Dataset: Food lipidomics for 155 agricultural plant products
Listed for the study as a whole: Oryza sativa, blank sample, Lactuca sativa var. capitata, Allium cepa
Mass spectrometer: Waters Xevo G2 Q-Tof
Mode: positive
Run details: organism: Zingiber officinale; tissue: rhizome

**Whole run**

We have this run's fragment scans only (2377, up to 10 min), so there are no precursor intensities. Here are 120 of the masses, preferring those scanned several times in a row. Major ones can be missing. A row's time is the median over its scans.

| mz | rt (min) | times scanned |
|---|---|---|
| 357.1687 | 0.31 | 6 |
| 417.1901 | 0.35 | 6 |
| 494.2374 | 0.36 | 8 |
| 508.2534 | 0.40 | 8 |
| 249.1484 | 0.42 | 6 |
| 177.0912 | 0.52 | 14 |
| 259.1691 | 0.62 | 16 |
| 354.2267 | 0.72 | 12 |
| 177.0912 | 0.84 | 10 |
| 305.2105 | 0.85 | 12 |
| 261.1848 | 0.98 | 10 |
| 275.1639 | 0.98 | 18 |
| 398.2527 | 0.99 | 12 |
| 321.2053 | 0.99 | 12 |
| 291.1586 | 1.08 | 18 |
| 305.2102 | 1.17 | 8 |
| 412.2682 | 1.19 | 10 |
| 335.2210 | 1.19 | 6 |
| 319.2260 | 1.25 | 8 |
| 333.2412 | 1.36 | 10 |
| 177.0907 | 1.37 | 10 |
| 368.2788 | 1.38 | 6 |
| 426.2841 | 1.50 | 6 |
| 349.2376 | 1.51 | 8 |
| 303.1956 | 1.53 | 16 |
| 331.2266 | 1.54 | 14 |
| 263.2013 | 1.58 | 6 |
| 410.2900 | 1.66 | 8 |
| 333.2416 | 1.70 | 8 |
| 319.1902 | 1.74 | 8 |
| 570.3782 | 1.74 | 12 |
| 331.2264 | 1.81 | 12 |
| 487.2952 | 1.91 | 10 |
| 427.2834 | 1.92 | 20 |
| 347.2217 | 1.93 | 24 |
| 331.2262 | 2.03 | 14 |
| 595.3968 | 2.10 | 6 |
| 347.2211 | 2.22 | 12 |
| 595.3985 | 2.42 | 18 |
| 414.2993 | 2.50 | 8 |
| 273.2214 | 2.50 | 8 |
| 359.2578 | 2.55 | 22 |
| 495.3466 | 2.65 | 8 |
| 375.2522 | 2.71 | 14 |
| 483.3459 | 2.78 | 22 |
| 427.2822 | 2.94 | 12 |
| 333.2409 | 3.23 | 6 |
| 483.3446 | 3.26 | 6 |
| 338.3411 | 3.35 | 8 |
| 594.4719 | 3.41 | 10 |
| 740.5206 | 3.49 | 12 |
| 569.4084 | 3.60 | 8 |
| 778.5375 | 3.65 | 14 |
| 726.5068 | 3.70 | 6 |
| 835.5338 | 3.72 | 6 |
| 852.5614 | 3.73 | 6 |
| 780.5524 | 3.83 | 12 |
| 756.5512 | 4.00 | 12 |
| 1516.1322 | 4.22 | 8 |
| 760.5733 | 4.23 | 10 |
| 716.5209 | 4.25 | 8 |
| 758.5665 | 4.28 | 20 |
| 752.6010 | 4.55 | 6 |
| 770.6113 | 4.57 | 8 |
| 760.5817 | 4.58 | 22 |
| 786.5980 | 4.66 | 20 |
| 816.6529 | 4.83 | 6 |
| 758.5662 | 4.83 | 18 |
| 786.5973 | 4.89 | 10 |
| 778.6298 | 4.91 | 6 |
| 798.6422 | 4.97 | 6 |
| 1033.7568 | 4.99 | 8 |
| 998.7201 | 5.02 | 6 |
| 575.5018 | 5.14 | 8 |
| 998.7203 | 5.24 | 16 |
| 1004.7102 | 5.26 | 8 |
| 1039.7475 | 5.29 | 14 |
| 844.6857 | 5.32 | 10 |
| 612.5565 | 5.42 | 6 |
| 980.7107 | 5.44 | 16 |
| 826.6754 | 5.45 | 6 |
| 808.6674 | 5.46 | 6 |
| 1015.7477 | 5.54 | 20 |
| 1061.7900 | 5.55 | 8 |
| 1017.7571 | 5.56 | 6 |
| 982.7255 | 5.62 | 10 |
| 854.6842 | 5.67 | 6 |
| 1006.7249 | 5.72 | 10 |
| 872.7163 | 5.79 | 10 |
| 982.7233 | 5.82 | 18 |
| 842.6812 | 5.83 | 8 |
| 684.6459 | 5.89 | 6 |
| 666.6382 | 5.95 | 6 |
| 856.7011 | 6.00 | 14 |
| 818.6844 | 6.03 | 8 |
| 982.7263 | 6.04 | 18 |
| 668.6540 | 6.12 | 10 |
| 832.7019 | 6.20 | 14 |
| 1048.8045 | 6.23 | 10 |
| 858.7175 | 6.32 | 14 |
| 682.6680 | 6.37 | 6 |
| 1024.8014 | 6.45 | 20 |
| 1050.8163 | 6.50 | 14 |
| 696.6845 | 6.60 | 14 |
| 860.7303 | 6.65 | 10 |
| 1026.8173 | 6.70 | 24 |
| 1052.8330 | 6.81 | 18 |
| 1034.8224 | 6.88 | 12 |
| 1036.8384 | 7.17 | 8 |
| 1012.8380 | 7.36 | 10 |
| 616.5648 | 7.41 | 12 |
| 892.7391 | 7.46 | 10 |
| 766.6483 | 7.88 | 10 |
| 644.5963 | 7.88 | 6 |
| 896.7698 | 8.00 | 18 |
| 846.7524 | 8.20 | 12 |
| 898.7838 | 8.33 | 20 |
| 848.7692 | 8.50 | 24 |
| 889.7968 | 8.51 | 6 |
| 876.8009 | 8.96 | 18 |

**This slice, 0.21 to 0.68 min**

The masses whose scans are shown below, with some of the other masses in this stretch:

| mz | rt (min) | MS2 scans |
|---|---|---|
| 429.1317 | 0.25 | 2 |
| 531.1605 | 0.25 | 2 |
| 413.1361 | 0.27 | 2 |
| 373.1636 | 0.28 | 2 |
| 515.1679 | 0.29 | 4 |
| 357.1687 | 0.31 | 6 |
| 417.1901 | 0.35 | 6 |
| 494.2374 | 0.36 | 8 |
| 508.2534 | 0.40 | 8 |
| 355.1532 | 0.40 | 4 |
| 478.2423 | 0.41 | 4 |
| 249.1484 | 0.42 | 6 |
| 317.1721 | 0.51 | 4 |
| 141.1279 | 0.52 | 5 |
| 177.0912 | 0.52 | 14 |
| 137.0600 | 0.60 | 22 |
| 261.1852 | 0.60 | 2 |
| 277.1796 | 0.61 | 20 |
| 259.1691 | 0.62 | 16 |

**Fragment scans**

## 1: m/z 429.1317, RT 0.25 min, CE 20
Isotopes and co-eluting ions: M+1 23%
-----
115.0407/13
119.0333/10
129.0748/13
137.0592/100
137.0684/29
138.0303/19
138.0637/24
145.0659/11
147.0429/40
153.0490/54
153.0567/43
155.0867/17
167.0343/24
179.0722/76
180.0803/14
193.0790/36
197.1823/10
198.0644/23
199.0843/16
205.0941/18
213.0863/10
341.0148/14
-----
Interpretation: Ranked ion formulas (unconfirmed): C18H25N2O8S+ 0.08. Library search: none.

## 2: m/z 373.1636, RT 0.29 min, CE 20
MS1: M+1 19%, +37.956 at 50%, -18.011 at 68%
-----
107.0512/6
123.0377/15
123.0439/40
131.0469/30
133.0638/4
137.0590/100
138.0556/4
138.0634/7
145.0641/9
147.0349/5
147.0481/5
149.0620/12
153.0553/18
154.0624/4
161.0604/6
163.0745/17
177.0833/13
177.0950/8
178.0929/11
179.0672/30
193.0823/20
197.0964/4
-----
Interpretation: C21H25O6+; most likely C21H24O6 as [M+H]+. No structure assigned. This scan alone may not settle the call.
Peak formulas, by exact mass: m/z 123.0439 C7H7O2+; m/z 137.0590 C8H9O2+; m/z 145.0641 C10H9O+; m/z 153.0553 C8H9O3+; m/z 161.0604 C10H9O2+; m/z 163.0745 C10H11O2+; m/z 197.0964 C14H13O+

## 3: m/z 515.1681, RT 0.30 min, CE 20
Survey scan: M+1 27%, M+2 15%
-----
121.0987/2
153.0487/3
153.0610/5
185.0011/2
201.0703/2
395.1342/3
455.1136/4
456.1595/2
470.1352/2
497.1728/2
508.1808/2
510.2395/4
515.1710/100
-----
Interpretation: Composition C25H32KO9+; not identified further. This ion alone may not settle the call.

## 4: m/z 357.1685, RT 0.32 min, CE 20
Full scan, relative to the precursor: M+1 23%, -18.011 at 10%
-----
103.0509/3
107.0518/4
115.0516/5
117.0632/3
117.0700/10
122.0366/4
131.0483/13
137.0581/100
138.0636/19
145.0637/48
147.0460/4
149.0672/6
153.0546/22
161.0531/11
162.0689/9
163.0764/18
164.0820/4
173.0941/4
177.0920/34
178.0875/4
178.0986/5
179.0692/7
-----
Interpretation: Composition C21H25O5+; not identified further. Class: Diarylheptanoids.
Peak formulas, by exact mass: m/z 117.0700 C9H9+; m/z 131.0483 C9H7O+; m/z 145.0637 C10H9O+; m/z 153.0546 C8H9O3+; m/z 163.0764 C10H11O2+; m/z 177.0920 C11H13O2+; m/z 179.0692 C10H11O3+

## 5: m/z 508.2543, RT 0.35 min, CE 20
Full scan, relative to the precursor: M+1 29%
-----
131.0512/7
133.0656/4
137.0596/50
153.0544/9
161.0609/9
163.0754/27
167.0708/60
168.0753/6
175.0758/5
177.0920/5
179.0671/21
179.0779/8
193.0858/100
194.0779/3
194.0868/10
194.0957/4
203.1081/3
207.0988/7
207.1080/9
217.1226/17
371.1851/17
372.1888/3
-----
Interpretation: [M+NH4]+ of C26H34O9; best candidate, uncertain: COc1cc(CCC(CC(CCc2cc(OC)c(O)c(OC)c2)OC(C)=O)OC(C)=O)ccc1O. Class: Diarylheptanoids.
Peak formulas, by exact mass: m/z 137.0596 C8H9O2+; m/z 153.0544 C8H9O3+; m/z 161.0609 C10H9O2+; m/z 163.0754 C10H11O2+; m/z 167.0708 C9H11O3+; m/z 175.0758 C11H11O2+; m/z 177.0920 C11H13O2+; m/z 193.0858 C11H13O3+; m/z 217.1226 C14H17O2+; m/z 371.1851 C22H27O5+
Structure candidates for C26H34O9 [M+NH4]+, most likely first: COc1cc(CCC(CC(CCc2cc(OC)c(O)c(OC)c2)OC(C)=O)OC(C)=O)ccc1O, p=53%; other, p=47%

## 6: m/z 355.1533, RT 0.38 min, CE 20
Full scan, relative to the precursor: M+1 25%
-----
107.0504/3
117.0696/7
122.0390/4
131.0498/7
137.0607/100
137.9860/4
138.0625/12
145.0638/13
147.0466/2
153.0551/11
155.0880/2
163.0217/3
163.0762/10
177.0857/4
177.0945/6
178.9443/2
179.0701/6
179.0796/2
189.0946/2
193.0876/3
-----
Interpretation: [M+H-H2O]+ of C21H24O6; best candidate, uncertain: Tetrahydrocurcumin, COc1cc(CCC(=O)CC(=O)CCc2ccc(O)c(OC)c2)ccc1O.
Peak formulas, by exact mass: m/z 117.0696 C9H9+; m/z 131.0498 C9H7O+; m/z 137.0607 C8H9O2+; m/z 145.0638 C10H9O+; m/z 153.0551 C8H9O3+; m/z 163.0762 C10H11O2+; m/z 179.0701 C10H11O3+
Structure candidates for C21H24O6 [M+H-H2O]+, most likely first: Tetrahydrocurcumin, COc1cc(CCC(=O)CC(=O)CCc2ccc(O)c(OC)c2)ccc1O, p=58%; 1,7-bis(3-hydroxy-4-methoxyphenyl)heptane-3,5-dione, COc1ccc(CCC(=O)CC(=O)CCc2ccc(OC)c(O)c2)cc1O, p=11%; COc1ccc(CCC(=O)CC(=O)CCc2ccc(O)c(OC)c2)cc1O, p=11%; COc1cc(CCC(=O)CC(=O)CCc2ccc(O)c(CO)c2)ccc1O, p=4%; other, p=16%

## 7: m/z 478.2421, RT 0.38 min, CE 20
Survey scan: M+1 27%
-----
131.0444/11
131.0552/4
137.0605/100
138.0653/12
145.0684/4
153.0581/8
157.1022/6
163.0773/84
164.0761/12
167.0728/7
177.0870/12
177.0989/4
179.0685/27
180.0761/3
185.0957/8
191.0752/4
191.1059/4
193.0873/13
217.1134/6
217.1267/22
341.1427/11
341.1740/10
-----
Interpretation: Ion formula probably C25H36NO8+. This spectrum alone may not be enough to confirm it.

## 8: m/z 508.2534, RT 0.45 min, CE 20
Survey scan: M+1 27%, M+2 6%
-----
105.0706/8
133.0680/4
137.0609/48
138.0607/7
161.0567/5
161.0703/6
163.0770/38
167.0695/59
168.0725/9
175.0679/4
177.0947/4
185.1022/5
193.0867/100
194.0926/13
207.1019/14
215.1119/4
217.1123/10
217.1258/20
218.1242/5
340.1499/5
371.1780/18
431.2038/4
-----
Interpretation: C26H38NO9+; most likely C26H34O9 as [M+NH4]+. No structure assigned. This scan alone may not settle the call.
Peak formulas, by exact mass: m/z 105.0706 C8H9+; m/z 137.0609 C8H9O2+; m/z 163.0770 C10H11O2+; m/z 167.0695 C9H11O3+; m/z 193.0867 C11H13O3+; m/z 207.1019 C12H15O3+
Structure candidates for C26H34O9 [M+NH4]+, most likely first: COc1cc(CCC(CC(CCc2cc(OC)c(O)c(OC)c2)OC(C)=O)OC(C)=O)ccc1O, p=49%; other, p=51%

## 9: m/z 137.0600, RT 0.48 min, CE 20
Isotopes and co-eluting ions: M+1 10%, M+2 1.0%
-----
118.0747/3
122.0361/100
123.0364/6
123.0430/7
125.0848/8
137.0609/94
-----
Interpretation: Ion formula probably C8H9O2+.
Peak formulas, by exact mass: m/z 123.0430 C7H7O2+; m/z 137.0609 C8H9O2+ (precursor)

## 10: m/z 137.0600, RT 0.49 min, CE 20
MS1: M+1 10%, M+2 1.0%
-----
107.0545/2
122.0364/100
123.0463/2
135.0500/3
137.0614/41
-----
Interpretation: Ion formula probably C8H9O2+. This scan alone may not settle the call.

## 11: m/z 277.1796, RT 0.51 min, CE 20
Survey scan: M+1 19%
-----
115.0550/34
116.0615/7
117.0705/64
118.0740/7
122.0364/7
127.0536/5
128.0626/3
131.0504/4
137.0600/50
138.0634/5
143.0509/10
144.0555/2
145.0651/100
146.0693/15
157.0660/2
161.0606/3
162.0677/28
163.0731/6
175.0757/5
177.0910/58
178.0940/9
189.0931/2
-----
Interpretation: Putatively 6-Gingerol (C17H26O4, [M+H-H2O]+): CCCCCC(O)CC(=O)CCc1ccc(O)c(OC)c1. Compound class: Benzenoids > Phenols.
Peak formulas, by exact mass: m/z 115.0550 C9H7+; m/z 117.0705 C9H9+; m/z 131.0504 C9H7O+; m/z 137.0600 C8H9O2+; m/z 145.0651 C10H9O+; m/z 161.0606 C10H9O2+; m/z 175.0757 C11H11O2+; m/z 177.0910 C11H13O2+

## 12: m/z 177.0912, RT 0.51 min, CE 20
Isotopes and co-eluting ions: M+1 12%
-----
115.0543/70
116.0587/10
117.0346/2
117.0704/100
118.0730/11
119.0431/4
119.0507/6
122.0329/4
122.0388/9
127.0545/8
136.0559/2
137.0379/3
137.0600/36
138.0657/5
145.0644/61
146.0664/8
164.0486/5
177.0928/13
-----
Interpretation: Composition C11H13O2+; not identified further.
Peak formulas, by exact mass: m/z 115.0543 C9H7+; m/z 117.0704 C9H9+; m/z 119.0507 C8H7O+; m/z 127.0545 C10H7+; m/z 137.0600 C8H9O2+; m/z 145.0644 C10H9O+; m/z 177.0928 C11H13O2+ (precursor)

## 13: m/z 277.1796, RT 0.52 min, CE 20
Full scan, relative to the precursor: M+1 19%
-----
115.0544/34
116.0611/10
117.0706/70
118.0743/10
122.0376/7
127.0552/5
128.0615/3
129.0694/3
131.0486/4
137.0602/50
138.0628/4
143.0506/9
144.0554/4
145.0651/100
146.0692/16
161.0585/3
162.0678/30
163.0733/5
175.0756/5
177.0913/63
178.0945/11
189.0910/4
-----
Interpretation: [M+H-H2O]+, C17H26O4, C(CCCC)C(O)CC(=O)CCc1ccc(O)c(OC)c1, 6-Gingerol [level 2]. (Benzenoids / Phenols).
Peak formulas, by exact mass: m/z 115.0544 C9H7+; m/z 117.0706 C9H9+; m/z 129.0694 C10H9+; m/z 131.0486 C9H7O+; m/z 137.0602 C8H9O2+; m/z 143.0506 C10H7O+; m/z 145.0651 C10H9O+; m/z 161.0585 C10H9O2+; m/z 175.0756 C11H11O2+; m/z 177.0913 C11H13O2+; m/z 189.0910 C12H13O2+

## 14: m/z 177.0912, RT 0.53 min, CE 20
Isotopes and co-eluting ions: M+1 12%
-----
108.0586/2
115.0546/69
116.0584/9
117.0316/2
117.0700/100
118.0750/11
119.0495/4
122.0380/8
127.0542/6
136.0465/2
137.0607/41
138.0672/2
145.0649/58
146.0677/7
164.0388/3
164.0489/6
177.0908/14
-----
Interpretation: Composition C11H13O2+; not identified further.
Peak formulas, by exact mass: m/z 115.0546 C9H7+; m/z 117.0700 C9H9+; m/z 127.0542 C10H7+; m/z 137.0607 C8H9O2+; m/z 145.0649 C10H9O+; m/z 177.0908 C11H13O2+ (precursor)

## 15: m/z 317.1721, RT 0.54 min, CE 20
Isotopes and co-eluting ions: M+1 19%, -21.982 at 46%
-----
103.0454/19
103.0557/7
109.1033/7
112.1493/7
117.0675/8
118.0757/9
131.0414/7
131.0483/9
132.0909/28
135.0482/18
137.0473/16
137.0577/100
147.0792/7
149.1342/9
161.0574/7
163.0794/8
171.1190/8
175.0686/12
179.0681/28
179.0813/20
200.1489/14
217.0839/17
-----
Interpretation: Ion formula probably C14H25N2O6+. This spectrum alone may not be enough to confirm it. Much of the strong signal is not assigned to this ion.

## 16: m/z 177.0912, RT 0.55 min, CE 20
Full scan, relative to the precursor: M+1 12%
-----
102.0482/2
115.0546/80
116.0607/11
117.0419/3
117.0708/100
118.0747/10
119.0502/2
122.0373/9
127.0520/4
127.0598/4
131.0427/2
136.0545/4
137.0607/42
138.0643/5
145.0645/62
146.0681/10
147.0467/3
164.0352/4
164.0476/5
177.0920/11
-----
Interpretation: Composition C11H13O2+; not identified further. Possibly formed in the source.
Peak formulas, by exact mass: m/z 115.0546 C9H7+; m/z 117.0708 C9H9+; m/z 137.0607 C8H9O2+; m/z 145.0645 C10H9O+; m/z 177.0920 C11H13O2+ (precursor)

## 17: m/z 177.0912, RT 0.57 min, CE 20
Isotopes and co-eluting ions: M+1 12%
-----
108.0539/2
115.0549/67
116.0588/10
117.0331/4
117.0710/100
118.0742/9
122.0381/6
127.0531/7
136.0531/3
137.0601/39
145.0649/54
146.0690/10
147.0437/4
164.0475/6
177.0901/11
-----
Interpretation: Composition C11H13O2+; not identified further. Possibly formed in the source.
Peak formulas, by exact mass: m/z 115.0549 C9H7+; m/z 117.0331 C8H5O+; m/z 117.0710 C9H9+; m/z 127.0531 C10H7+; m/z 137.0601 C8H9O2+; m/z 145.0649 C10H9O+; m/z 177.0901 C11H13O2+ (precursor)

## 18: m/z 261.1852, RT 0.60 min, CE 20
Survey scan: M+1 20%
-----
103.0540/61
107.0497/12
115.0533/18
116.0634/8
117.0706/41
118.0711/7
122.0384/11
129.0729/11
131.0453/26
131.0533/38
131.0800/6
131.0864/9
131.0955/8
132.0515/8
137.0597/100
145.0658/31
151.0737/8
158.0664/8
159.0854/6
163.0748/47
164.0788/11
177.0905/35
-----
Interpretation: [M+H-H2O]+ of C17H26O3; best candidate, uncertain: Paradol, CCCCCCCC(=O)CCc1ccc(O)c(OC)c1.
Peak formulas, by exact mass: m/z 103.0540 C8H7+; m/z 107.0497 C7H7O+; m/z 115.0533 C9H7+; m/z 117.0706 C9H9+; m/z 131.0864 C10H11+; m/z 137.0597 C8H9O2+; m/z 145.0658 C10H9O+; m/z 163.0748 C10H11O2+; m/z 177.0905 C11H13O2+
Structure candidates for C17H26O3 [M+H-H2O]+, most likely first: Paradol, CCCCCCCC(=O)CCc1ccc(O)c(OC)c1, p=63%; other, p=37%

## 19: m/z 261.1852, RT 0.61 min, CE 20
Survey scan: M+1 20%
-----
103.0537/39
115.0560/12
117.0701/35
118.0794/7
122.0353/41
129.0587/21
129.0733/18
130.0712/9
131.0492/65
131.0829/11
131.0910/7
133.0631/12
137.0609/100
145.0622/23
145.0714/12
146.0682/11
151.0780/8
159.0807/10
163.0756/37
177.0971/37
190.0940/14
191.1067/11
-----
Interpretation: [M+H-H2O]+ of C17H26O3; best candidate, uncertain: Paradol, CCCCCCCC(=O)CCc1ccc(O)c(OC)c1.
Peak formulas, by exact mass: m/z 103.0537 C8H7+; m/z 117.0701 C9H9+; m/z 131.0492 C9H7O+; m/z 137.0609 C8H9O2+; m/z 159.0807 C11H11O+; m/z 163.0756 C10H11O2+; m/z 191.1067 C12H15O2+
Structure candidates for C17H26O3 [M+H-H2O]+, most likely first: Paradol, CCCCCCCC(=O)CCc1ccc(O)c(OC)c1, p=60%; other, p=40%

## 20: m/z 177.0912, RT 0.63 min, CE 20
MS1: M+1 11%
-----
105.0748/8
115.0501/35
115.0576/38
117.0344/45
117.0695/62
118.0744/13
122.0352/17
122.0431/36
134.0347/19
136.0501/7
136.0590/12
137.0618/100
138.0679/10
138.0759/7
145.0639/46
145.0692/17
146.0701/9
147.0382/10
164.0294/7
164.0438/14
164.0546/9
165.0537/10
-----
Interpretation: Ion formula probably C11H13O2+. Possibly formed in the source. Much of the strong signal is not assigned to this ion.

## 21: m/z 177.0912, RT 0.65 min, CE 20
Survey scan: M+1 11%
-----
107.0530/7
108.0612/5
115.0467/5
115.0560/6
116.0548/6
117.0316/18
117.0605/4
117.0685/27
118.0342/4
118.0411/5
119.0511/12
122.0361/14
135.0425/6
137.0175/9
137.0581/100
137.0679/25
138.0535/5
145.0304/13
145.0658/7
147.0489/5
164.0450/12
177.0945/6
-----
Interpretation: Ion formula probably C11H13O2+. Possibly formed in the source.
Peak formulas, by exact mass: m/z 117.0685 C9H9+; m/z 135.0425 C8H7O2+; m/z 137.0581 C8H9O2+; m/z 145.0658 C10H9O+

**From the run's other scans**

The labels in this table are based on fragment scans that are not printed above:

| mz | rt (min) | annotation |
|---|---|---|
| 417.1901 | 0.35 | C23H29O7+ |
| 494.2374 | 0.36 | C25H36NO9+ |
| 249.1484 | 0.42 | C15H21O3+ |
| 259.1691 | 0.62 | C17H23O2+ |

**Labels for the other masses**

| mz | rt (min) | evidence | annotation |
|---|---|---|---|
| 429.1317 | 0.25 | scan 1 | unassigned |
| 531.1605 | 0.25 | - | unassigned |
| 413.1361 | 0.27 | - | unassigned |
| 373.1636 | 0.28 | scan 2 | probably C21H24O6 [M+H]+ |
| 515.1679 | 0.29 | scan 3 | probably C25H32KO9+ |
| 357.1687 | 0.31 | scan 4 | C21H25O5+ |
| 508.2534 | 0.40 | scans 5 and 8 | tentatively COc1cc(CCC(CC(CCc2cc(OC)c(O)c(OC)c2)OC(C)=O)OC(C)=O)ccc1O, C26H34O9 [M+NH4]+ |
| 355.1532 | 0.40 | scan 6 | tentatively Tetrahydrocurcumin, C21H24O6 [M+H-H2O]+ |
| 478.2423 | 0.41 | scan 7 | tentatively C25H36NO8+ |
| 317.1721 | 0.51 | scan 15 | tentatively C14H25N2O6+ (the spectrum may be mixed) |
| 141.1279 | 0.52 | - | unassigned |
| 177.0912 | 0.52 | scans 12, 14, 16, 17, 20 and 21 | C11H13O2+ |
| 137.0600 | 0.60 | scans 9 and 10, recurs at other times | tentatively C8H9O2+ (perhaps background, or a peak's tail) |
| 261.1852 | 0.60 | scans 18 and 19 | tentatively Paradol, C17H26O3 [M+H-H2O]+ |
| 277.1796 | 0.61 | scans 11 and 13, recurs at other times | putatively 6-Gingerol, C17H26O4 [M+H-H2O]+ (perhaps background, or a peak's tail) |